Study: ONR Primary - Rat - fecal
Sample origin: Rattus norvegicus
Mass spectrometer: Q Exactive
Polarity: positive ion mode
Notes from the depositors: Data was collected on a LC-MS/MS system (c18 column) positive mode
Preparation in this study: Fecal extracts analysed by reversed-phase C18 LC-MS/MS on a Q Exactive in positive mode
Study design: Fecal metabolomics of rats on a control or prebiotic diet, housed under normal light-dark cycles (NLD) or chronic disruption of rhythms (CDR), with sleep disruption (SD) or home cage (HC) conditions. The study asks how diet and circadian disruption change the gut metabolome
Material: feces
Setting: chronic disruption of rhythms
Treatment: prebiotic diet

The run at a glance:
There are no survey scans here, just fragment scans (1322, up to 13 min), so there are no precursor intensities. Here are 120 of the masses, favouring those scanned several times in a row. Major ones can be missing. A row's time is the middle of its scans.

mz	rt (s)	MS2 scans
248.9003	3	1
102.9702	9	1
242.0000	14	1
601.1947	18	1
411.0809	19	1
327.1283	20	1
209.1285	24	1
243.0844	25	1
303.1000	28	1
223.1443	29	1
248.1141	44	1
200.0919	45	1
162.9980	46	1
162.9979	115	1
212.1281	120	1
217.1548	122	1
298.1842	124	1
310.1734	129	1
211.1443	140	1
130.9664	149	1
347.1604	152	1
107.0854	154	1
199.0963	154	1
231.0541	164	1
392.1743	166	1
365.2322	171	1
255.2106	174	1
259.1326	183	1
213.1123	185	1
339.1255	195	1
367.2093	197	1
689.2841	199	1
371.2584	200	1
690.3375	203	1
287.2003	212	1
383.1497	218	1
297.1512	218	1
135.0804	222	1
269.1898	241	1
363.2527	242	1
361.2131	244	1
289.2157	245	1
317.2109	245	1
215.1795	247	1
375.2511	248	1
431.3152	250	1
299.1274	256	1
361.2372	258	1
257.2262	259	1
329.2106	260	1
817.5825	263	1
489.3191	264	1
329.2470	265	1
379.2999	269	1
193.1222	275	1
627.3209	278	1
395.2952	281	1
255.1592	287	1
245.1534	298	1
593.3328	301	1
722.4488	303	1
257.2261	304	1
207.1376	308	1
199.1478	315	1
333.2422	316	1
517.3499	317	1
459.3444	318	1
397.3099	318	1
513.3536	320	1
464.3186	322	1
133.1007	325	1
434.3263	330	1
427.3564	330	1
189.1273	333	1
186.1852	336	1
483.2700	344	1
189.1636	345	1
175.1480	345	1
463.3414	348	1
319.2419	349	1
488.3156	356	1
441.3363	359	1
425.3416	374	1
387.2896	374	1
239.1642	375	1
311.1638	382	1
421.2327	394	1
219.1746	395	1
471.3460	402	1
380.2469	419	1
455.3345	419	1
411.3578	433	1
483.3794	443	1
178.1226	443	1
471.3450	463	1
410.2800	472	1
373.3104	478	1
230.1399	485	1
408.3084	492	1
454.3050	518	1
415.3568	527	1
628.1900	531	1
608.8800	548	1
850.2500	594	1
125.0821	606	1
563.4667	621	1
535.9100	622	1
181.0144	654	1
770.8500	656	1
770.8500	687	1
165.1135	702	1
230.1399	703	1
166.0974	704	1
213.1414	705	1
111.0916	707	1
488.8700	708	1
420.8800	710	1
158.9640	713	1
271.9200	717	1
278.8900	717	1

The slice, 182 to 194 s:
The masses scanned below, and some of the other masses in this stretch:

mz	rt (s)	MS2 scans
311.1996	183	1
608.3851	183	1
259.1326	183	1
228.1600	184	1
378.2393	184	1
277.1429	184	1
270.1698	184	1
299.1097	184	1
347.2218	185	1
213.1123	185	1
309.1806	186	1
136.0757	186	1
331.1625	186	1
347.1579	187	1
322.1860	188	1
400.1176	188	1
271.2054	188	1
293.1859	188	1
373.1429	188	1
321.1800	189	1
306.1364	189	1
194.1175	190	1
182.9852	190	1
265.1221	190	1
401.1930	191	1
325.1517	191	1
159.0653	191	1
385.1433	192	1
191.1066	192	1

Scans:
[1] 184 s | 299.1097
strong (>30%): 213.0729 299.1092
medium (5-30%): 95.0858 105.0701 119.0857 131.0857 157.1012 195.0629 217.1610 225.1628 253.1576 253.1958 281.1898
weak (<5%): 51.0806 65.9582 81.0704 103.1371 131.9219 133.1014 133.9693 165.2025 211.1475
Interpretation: [M+Na]+ of C12H20O7; best candidate, uncertain: 3R-[3R-(3R-Hydroxybutyryloxy)-butyryloxy)buteric acid, CC(O)CC(=O)OC(C)CC(=O)OC(C)CC(=O)O. A better scan would help confirm this.
Assigned peaks: 299.1092 = precursor; 213.0729 = C8H14NaO5+ (C4H6O2 lost); 195.0629 = C8H12NaO4+; 157.1012 = C12H13+; 133.1014 = C10H13+; 131.0857 = C10H11+; 119.0857 = C9H11+; 105.0701 = C8H9+; 95.0858 = C7H11+; 81.0704 = C6H9+
Chance of each structure for C12H20O7 [M+Na]+: 3R-[3R-(3R-Hydroxybutyryloxy)-butyryloxy)buteric acid, CC(O)CC(=O)OC(C)CC(=O)OC(C)CC(=O)O 0.51; 2-[3-(4-hydroxybutanoyloxy)butanoyloxy]butanoic acid, CCC(OC(=O)CC(C)OC(=O)CCCO)C(=O)O 0.03; something else 0.46

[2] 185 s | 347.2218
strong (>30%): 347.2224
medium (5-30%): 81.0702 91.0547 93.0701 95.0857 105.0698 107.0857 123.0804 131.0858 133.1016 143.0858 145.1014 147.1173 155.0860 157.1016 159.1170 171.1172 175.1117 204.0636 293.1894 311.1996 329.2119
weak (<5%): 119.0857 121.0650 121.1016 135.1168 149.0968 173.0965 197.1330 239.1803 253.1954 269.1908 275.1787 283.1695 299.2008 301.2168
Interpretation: Ion C21H31O4+, likely [M+H]+ of C21H30O4; structure open.
Assigned peaks: 347.2224 = precursor; 329.2119 = C21H29O3+ (H2O lost); 311.1996 = C21H27O2+ (2 H2O lost); 301.2168 = C20H29O2+ (CH2O2 lost); 299.2008 = C20H27O2+ (CH4O2 lost); 293.1894 = C21H25O+ (3 H2O lost); 283.1695 = C19H23O2+; 275.1787 = C21H23+; 269.1908 = C19H25O+ (C2H6O3 lost); 253.1954 = C19H25+ (C2H6O4 lost); 239.1803 = C18H23+; 197.1330 = C15H17+; 175.1117 = C12H15O+; 173.0965 = C12H13O+; 171.1172 = C13H15+; 159.1170 = C12H15+; 157.1016 = C12H13+; 155.0860 = C12H11+; 149.0968 = C10H13O+; 147.1173 = C11H15+; 145.1014 = C11H13+; 143.0858 = C11H11+; 135.1168 = C10H15+; 133.1016 = C10H13+; 131.0858 = C10H11+; 123.0804 = C8H11O+; 121.1016 = C9H13+; 121.0650 = C8H9O+; 119.0857 = C9H11+; 107.0857 = C8H11+; 105.0698 = C8H9+; 95.0857 = C7H11+; 93.0701 = C7H9+; 91.0547 = C7H7+; 81.0702 = C6H9+
Chance of each structure for C21H30O4 [M+H]+: CC12CCC(O)CC1=CCC1C2C(=O)CC2(C)C(C(=O)CO)CCC12 0.26; CC12CCC(O)CC1=CCC1C2CCC2(C)C1CC1OC12C(=O)CO 0.11; CC12CCC(O)CC1C(=O)C=C1C2CCC2(C)C(C(=O)CO)CCC12 (in silico) 0.03; something else 0.60

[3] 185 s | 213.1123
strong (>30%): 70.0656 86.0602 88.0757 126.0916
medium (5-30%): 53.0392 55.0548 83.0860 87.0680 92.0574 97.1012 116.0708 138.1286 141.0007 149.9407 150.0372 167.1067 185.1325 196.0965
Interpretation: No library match. No formula scored well. Mass differences fit CH2O2 to 167.1067. Low-mass fragments fit 97.1012 C7H13+, 88.0757 C4H10NO+, 83.0860 C6H11+, 70.0656 C4H8N+, 55.0548 C4H7+, 53.0392 C4H5+. Possible markers: 70.0656 (proline immonium).

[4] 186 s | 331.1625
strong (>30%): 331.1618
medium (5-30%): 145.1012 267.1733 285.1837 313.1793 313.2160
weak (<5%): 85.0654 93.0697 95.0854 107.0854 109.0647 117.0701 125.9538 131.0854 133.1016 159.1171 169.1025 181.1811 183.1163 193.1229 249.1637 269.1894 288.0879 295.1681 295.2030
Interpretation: Best ion formula, uncertain: C16H24N2NaO4+. A better scan would help confirm this.

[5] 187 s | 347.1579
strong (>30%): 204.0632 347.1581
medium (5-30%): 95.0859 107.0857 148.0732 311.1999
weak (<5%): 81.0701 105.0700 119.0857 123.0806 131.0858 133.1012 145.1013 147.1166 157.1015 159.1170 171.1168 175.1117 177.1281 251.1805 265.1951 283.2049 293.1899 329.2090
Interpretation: Best ion formula, uncertain: C16H24N2NaO5+. A better scan would help confirm this.
Assigned peaks: 347.1581 = precursor; 204.0632 = C9H11NNaO3+; 177.1281 = C12H17O+; 175.1117 = C12H15O+; 171.1168 = C13H15+; 159.1170 = C12H15+; 157.1015 = C12H13+; 148.0732 = C7H11NNaO+; 147.1166 = C11H15+; 145.1013 = C11H13+; 133.1012 = C10H13+; 131.0858 = C10H11+; 123.0806 = C8H11O+; 119.0857 = C9H11+; 107.0857 = C8H11+; 105.0700 = C8H9+; 95.0859 = C7H11+; 81.0701 = C6H9+

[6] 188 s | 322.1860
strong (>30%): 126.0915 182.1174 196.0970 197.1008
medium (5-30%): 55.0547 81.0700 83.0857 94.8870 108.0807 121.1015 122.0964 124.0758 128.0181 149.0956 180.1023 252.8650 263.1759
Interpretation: Best ion formula, uncertain: C14H28NO7+. This spectrum alone may not be enough to confirm it.

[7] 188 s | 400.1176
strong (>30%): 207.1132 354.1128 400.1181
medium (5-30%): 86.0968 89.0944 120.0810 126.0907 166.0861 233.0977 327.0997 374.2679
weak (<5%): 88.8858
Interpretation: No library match. No formula scored well. Mass differences fit CH2O2 to 354.1128. Low-mass fragments fit 120.0810 C8H10N+, 86.0968 C5H12N+.

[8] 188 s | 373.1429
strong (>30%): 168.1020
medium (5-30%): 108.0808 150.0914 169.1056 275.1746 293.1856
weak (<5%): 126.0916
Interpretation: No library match. Formula candidates: C16H25N2O6S+, score 0.26. Mass differences fit SO3 to 293.1856. Low-mass fragments fit 150.0914 C9H12NO+, 108.0808 C7H10N+.

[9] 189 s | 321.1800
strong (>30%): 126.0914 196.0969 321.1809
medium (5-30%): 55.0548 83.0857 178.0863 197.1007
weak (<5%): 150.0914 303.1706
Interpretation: Best ion formula, uncertain: C17H25N2O4+.
Assigned peaks: 321.1809 = precursor; 303.1706 = C17H23N2O3+ (H2O lost); 196.0969 = C10H14NO3+; 178.0863 = C10H12NO2+; 150.0914 = C9H12NO+; 126.0914 = C7H12NO+; 83.0857 = C6H11+; 55.0548 = C4H7+

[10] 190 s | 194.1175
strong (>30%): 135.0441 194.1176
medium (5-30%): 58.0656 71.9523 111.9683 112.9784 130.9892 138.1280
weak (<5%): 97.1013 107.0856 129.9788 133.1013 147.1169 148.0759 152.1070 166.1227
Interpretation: Ion C11H16NO2+, likely [M]+ of C11H16NO2; structure open.
Assigned peaks: 194.1176 = precursor; 166.1227 = C10H16NO+ (CO lost); 152.1070 = C9H14NO+ (C2H2O lost); 148.0759 = C9H10NO+ (C2H6O lost); 138.1280 = C9H16N+ (C2O2 lost); 135.0441 = C8H7O2+ (C3H9N lost); 133.1013 = C10H13+ (CH3NO2 lost); 107.0856 = C8H11+ (C3H5NO2 lost); 97.1013 = C7H13+ (C4H3NO2 lost); 58.0656 = C3H8N+
Chance of each structure for C11H16NO2 [M]+: (4-carboxyphenyl)methyl-trimethylazanium, C[N+](C)(C)Cc1ccc(C(=O)O)cc1 0.48; (3-carboxyphenyl)methyl-trimethylazanium, C[N+](C)(C)Cc1cccc(C(=O)O)c1 0.03; something else 0.49

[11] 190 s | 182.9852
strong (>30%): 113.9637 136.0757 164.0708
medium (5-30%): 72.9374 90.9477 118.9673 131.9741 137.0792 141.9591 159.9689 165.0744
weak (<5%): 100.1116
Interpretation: Likely iron adduct ion: FeC5H7N2O2+. A better scan would help confirm this.

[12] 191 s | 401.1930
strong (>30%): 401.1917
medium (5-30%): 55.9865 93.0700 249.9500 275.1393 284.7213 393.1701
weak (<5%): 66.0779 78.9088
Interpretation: Best ion formula, uncertain: C21H30NaO6+.

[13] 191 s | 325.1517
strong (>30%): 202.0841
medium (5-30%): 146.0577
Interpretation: Ion C17H22N2NaO3+, likely [M+Na]+ of C17H22N2O3; structure open.
Assigned peaks: 202.0841 = C10H13NNaO2+; 146.0577 = C7H9NNaO+

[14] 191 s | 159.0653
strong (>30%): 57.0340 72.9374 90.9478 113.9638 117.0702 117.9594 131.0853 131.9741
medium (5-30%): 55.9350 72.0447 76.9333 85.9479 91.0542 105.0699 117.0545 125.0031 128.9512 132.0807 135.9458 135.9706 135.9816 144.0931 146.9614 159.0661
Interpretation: Best ion formula, uncertain: C7H11O4+. A better scan would help confirm this.

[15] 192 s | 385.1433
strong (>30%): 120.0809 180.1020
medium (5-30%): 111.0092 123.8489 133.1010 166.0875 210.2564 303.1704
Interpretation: Best ion formula, uncertain: C17H25N2O6S+. A better scan would help confirm this.
Assigned peaks: 303.1704 = C17H23N2O3+ (H2O3S lost); 180.1020 = C10H14NO2+; 133.1010 = C10H13+; 120.0809 = C8H10N+

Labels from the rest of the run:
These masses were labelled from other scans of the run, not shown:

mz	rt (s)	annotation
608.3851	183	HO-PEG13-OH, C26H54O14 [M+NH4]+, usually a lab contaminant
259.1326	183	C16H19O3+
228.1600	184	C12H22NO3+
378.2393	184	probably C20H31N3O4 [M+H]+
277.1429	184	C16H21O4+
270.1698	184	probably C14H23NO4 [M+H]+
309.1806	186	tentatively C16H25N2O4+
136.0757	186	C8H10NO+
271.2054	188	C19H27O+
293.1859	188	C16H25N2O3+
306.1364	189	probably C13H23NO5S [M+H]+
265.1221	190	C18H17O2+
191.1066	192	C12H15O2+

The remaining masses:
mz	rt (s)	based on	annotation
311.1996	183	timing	probably [M+H-2H2O]+ of the molecule that gives 347.2218 (C21H30O4)
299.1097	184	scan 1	tentatively 3R-[3R-(3R-Hydroxybutyryloxy)-butyryloxy)buteric acid, C12H20O7 [M+Na]+
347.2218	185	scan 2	probably C21H30O4 [M+H]+
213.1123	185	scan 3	no label
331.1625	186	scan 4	tentatively C16H24N2NaO4+
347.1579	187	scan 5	tentatively C16H24N2NaO5+
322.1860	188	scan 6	tentatively C14H28NO7+
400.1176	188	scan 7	no label
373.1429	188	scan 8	no label
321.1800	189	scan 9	tentatively C17H25N2O4+
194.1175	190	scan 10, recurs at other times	probably C11H16NO2 [M]+ (perhaps background, or a peak's tail)
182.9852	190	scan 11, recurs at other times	probably an iron adduct ion (perhaps background, or a peak's tail)
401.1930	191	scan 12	tentatively C21H30NaO6+
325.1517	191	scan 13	probably C17H22N2O3 [M+Na]+
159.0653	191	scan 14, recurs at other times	tentatively C7H11O4+ (perhaps background, or a peak's tail)
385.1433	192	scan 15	tentatively C17H25N2O6S+

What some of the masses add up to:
- At 185 s, 2 masses probably come from one molecule, C21H30O4: 347.2218 [M+H]+ and 311.1996 [M+H-2H2O]+.